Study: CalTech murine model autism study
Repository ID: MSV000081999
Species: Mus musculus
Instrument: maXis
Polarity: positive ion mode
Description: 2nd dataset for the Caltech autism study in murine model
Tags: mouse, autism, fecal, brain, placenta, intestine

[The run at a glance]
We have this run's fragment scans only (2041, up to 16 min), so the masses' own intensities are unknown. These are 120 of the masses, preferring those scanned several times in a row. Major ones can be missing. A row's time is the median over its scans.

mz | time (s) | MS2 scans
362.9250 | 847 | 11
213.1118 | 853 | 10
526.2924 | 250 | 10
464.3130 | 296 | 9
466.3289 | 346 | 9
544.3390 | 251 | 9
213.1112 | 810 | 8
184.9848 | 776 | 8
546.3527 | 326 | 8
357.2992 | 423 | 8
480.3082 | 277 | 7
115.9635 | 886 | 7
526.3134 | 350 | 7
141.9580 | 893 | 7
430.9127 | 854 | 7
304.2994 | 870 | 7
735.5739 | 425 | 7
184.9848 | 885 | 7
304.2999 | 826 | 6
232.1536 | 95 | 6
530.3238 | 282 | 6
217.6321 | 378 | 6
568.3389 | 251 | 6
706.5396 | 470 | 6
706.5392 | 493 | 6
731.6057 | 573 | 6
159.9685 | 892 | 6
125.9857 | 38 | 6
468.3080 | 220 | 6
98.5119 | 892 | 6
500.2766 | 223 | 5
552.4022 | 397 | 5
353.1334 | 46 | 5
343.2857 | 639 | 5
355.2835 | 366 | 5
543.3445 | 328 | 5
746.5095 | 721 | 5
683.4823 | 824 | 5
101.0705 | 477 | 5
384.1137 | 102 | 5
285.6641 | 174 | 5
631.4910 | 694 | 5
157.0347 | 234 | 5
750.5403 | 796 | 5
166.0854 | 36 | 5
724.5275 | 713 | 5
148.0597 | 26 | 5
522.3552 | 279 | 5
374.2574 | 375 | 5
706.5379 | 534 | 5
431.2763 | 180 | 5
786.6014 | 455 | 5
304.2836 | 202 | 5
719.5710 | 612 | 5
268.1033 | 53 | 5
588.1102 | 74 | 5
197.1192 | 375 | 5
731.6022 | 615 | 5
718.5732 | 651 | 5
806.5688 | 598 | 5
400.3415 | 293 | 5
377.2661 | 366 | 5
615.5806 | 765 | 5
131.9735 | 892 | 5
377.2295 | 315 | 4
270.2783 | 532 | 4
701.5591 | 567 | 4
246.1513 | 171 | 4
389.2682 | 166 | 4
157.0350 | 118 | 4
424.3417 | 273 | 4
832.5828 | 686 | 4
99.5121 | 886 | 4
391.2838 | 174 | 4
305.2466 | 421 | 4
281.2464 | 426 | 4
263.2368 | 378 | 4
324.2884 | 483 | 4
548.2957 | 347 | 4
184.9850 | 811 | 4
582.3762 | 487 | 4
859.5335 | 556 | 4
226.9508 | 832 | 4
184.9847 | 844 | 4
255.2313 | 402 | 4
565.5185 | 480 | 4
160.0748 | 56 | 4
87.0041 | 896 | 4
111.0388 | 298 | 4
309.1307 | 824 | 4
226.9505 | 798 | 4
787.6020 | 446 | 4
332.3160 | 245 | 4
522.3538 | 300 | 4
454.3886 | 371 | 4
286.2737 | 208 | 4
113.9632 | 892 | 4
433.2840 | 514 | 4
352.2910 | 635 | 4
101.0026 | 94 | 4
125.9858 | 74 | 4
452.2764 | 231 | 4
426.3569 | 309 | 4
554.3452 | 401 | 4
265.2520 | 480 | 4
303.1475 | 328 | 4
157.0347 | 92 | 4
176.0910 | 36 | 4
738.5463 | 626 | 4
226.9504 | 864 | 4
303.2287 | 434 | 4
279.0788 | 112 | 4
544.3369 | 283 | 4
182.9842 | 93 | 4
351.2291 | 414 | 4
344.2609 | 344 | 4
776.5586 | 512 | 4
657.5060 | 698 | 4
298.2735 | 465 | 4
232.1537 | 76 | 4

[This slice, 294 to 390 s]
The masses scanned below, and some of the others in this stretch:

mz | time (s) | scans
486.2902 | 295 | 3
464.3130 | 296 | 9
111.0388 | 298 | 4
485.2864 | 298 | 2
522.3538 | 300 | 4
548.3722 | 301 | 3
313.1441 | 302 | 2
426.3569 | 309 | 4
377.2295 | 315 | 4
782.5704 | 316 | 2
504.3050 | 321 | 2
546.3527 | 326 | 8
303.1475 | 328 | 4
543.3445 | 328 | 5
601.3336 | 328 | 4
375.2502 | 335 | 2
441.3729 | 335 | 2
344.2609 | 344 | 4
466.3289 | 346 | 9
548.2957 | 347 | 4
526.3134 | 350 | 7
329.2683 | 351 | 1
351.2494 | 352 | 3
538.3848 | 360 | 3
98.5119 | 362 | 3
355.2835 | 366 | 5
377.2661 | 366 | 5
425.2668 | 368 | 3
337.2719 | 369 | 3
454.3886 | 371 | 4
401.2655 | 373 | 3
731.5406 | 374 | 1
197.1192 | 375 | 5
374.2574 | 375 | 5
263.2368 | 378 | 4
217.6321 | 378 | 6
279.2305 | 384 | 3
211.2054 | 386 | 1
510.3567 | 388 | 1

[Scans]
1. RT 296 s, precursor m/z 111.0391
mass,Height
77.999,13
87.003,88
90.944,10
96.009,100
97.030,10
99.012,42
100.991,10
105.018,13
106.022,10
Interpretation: No formula scored well. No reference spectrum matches.

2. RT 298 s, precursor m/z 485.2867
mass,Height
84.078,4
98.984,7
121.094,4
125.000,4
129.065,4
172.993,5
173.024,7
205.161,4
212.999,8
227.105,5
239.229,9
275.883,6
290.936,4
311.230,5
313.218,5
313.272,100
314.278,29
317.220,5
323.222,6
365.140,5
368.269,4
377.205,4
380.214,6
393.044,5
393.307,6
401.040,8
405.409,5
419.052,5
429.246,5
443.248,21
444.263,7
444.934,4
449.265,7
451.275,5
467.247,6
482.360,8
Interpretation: Likely the lipid LPG 16:0 (C22H45O9P, [M+H]+).
Fragment ions:
  449.265 C22H42O7P+
  323.222 C19H31O4+
  317.220 C17H34O3P+
  313.272 C19H37O3+
  125.000 C2H6O4P+
  98.984 H4O4P+

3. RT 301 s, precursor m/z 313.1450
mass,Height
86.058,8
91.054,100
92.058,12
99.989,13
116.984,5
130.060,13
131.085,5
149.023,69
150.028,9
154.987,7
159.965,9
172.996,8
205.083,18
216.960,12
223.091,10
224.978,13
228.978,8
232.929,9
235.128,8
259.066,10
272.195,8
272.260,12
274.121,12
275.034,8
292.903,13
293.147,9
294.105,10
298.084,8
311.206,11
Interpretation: [M+H]+ of C19H20O4; a weak lead is Benzyl butyl phthalate, CCCCOC(=O)c1ccccc1C(=O)OCc1ccccc1 or something close to it. Likely class: Benzene and substituted derivatives.
Fragment ions:
  149.023 C8H5O3+
  131.085 C10H11+
  91.054 C7H7+

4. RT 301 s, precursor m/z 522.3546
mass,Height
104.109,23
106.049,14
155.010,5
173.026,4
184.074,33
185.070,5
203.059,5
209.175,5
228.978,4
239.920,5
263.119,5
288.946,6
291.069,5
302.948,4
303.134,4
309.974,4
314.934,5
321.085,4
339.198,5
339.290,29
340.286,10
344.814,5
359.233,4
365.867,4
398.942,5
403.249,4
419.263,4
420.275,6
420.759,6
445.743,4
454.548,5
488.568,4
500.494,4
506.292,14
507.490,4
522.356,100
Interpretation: Tentative composition C26H53NO7P+.

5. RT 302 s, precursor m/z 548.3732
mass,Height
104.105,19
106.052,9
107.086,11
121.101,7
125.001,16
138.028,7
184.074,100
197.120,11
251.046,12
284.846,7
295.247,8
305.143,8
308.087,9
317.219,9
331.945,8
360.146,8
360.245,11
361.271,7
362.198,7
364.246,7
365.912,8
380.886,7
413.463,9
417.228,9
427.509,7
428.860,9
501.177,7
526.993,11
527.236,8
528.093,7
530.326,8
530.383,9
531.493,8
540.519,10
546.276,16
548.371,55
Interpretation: Tentative composition C28H55NO7P+. Likely class: Glycerophospholipids.
Fragment ions:
  548.371 C28H55NO7P+ precursor
  308.087 C11H19NO7P+
  251.046 C12H12O4P+
  121.101 C9H13+
  107.086 C8H11+

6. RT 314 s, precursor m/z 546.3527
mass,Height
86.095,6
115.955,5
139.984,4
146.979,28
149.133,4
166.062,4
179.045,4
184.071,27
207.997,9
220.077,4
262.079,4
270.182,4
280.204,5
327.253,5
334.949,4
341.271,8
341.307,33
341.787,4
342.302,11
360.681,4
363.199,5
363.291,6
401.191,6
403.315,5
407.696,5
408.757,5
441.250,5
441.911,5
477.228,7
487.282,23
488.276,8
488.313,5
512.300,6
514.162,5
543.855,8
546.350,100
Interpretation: Tentatively the lipid LPC 18:0 or its isomer PC O-18:0 (C26H54NO7P, [M+Na]+).
Fragment ions:
  546.350 C26H54NNaO7P+ precursor
  488.276 C22H44NNaO7P+
  487.282 C23H45NaO7P+
  363.291 C23H39O3+
  327.253 C19H35O4+
  207.997 C3H8NNaO6P+
  149.133 C11H17+
  86.095 C5H12N+

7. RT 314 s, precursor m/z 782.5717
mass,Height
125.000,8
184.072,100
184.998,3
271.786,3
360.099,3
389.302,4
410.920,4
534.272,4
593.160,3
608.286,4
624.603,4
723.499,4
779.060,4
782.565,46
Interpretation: Likely formula C44H80NO8P ([M+H]+, ion C44H81NO8P+). Likely class: Glycerophospholipids.
Fragment ions:
  782.565 C44H81NO8P+ precursor
  723.499 C41H72O8P+
  184.072 C5H15NO4P+
  125.000 C2H6O4P+

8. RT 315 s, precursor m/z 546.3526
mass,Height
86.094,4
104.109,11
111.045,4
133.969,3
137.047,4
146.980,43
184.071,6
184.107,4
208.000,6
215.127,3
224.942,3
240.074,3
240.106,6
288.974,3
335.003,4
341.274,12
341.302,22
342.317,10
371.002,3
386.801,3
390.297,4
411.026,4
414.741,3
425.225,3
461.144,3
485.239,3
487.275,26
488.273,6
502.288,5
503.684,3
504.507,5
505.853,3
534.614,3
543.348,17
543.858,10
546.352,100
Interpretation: Tentative composition C26H54NNaO7P+.
Fragment ions:
  546.352 C26H54NNaO7P+ precursor
  502.288 C23H46NNaO7P+
  488.273 C22H44NNaO7P+
  487.275 C23H45NaO7P+
  342.317 C24H40N+
  341.302 C21H41O3+
  215.127 C11H19O4+
  146.980 C2H5NaO4P+
  111.045 C6H7O2+

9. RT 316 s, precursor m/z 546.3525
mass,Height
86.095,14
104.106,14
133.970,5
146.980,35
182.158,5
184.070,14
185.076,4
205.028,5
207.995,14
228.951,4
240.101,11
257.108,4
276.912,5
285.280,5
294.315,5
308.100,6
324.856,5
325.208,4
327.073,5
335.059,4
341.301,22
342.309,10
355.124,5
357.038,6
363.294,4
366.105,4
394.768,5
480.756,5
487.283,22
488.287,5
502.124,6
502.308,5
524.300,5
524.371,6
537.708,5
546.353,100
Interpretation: Ion formula C26H54NNaO7P+; adduct and structure open.

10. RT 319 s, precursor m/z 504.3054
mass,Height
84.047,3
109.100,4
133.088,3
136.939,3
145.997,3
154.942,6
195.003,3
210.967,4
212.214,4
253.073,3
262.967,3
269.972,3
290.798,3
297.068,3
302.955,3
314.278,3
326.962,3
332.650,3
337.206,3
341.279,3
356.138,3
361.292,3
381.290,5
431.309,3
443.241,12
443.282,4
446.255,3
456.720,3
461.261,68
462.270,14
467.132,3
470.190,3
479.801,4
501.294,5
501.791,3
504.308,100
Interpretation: Tentatively the lipid LPE 18:0 (C23H48NO7P, [M+Na]+).
Fragment ions:
  504.308 C23H48NNaO7P+ precursor
  461.261 C21H43NaO7P+
  109.100 C8H13+

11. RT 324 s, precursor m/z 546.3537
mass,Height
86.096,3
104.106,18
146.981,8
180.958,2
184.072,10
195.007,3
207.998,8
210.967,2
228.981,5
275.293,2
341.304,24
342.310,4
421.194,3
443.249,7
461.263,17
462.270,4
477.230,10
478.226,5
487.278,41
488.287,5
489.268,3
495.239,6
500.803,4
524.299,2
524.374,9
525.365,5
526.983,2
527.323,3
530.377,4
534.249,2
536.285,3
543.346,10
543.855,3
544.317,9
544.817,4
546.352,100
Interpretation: Tentatively the lipid LPC 18:0 (C26H54NO7P, [M+Na]+).
Fragment ions:
  546.352 C26H54NNaO7P+ precursor
  487.278 C23H45NaO7P+
  461.263 C21H43NaO7P+
  443.249 C21H41NaO6P+
  341.304 C21H41O3+
  207.998 C3H8NNaO6P+
  146.981 C2H5NaO4P+
  104.106 C5H14NO+
  86.096 C5H12N+

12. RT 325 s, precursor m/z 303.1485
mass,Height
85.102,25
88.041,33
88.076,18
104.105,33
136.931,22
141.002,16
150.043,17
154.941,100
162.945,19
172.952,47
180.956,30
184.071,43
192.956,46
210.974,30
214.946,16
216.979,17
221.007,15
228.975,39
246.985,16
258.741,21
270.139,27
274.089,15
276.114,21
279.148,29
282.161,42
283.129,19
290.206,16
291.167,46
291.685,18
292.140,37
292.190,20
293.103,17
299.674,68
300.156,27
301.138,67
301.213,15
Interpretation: By mass alone: 88.076 C4H10NO+, 85.102 C6H13+. No formula scored well. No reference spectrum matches.

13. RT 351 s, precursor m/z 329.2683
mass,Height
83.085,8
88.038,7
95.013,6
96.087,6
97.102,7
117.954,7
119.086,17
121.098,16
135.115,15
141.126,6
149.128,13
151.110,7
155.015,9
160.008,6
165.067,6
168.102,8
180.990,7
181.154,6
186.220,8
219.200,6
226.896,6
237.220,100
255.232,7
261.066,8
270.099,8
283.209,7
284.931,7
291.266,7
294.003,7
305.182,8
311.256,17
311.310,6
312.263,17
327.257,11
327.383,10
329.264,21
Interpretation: Ion formula C19H37O4+; adduct and structure open.
Fragment ions:
  329.264 C19H37O4+ precursor
  311.256 C19H35O3+
  255.232 C16H31O2+
  237.220 C16H29O+
  141.126 C9H17O+
  135.115 C10H15+
  119.086 C9H11+
  97.102 C7H13+
  95.013 C5H3O2+
  83.085 C6H11+

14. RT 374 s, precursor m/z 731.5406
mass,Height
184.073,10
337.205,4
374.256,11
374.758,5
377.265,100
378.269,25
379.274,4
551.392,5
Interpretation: Ion formula C42H76NaO8+; adduct and structure open.

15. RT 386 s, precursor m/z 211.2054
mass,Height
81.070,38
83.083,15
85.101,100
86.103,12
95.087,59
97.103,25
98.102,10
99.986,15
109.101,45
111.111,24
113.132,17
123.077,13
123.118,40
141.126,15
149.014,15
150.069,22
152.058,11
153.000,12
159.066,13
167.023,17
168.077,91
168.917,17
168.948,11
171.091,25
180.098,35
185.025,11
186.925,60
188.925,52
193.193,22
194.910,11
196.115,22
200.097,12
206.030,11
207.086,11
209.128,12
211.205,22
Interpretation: Tentative composition C14H27O+. Much of the strong signal is not assigned to this ion.

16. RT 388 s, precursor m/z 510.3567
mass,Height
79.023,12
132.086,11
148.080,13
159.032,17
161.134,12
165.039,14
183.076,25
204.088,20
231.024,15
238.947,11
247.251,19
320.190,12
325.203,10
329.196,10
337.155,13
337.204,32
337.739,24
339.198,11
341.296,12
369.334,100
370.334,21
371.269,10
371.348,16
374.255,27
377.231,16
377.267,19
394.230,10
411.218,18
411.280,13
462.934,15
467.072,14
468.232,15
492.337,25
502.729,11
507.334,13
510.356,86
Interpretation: Level 3: LPE 20:0 | C25H52NO7P | [M+H]+. The spectrum gives chain length, not branching or attachment site.
Fragment ions:
  510.356 C25H53NO7P+ precursor
  377.267 C23H37O4+
  371.348 C23H47O3+
  369.334 C23H45O3+

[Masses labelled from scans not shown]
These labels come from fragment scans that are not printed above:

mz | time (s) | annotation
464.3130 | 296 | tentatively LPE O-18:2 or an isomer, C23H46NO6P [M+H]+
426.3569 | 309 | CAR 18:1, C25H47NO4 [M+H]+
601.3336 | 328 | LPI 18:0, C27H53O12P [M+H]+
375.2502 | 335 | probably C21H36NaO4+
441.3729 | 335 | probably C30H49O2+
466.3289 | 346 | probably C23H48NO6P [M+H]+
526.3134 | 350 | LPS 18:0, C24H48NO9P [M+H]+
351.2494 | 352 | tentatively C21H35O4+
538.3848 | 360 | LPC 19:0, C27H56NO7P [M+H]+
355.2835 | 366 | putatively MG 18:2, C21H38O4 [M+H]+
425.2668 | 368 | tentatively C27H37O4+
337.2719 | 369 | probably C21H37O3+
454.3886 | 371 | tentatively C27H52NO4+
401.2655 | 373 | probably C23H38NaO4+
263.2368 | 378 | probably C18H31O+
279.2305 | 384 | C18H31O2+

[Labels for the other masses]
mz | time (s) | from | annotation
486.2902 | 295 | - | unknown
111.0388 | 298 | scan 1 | unknown
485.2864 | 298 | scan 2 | likely LPG 16:0, C22H45O9P [M+H]+
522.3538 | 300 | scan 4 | tentatively C26H53NO7P+
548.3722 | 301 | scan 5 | tentatively C28H55NO7P+
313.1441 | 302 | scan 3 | tentatively Benzyl butyl phthalate or an isomer, C19H20O4 [M+H]+, usually a lab contaminant
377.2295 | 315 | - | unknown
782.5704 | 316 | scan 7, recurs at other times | probably C44H80NO8P [M+H]+ (perhaps background, or a peak's tail)
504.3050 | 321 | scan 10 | tentatively LPE 18:0, C23H48NO7P [M+Na]+
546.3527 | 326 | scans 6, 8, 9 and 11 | tentatively LPC 18:0 or its isomer PC O-18:0, C26H54NO7P [M+Na]+
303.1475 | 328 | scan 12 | unknown
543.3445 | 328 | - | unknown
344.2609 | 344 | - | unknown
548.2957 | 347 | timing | probably [M+Na]+ of the molecule that gives 526.3134 (LPS 18:0)
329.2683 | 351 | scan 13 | C19H37O4+
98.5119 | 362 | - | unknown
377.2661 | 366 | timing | probably [M+Na]+ of the molecule that gives 355.2835 (putatively MG 18:2)
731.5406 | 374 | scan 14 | C42H76NaO8+
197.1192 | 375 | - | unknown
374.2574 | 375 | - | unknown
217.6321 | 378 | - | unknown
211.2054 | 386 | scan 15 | tentatively C14H27O+ (the spectrum may be mixed)
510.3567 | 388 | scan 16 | LPE 20:0, C25H52NO7P [M+H]+

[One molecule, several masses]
- At 350 s, 2 masses probably come from one molecule, LPS 18:0 (C24H48NO9P): 526.3134 [M+H]+ and 548.2957 [M+Na]+.
- At 366 s, 2 masses probably come from one molecule, putatively MG 18:2 (C21H38O4): 355.2835 [M+H]+ and 377.2661 [M+Na]+.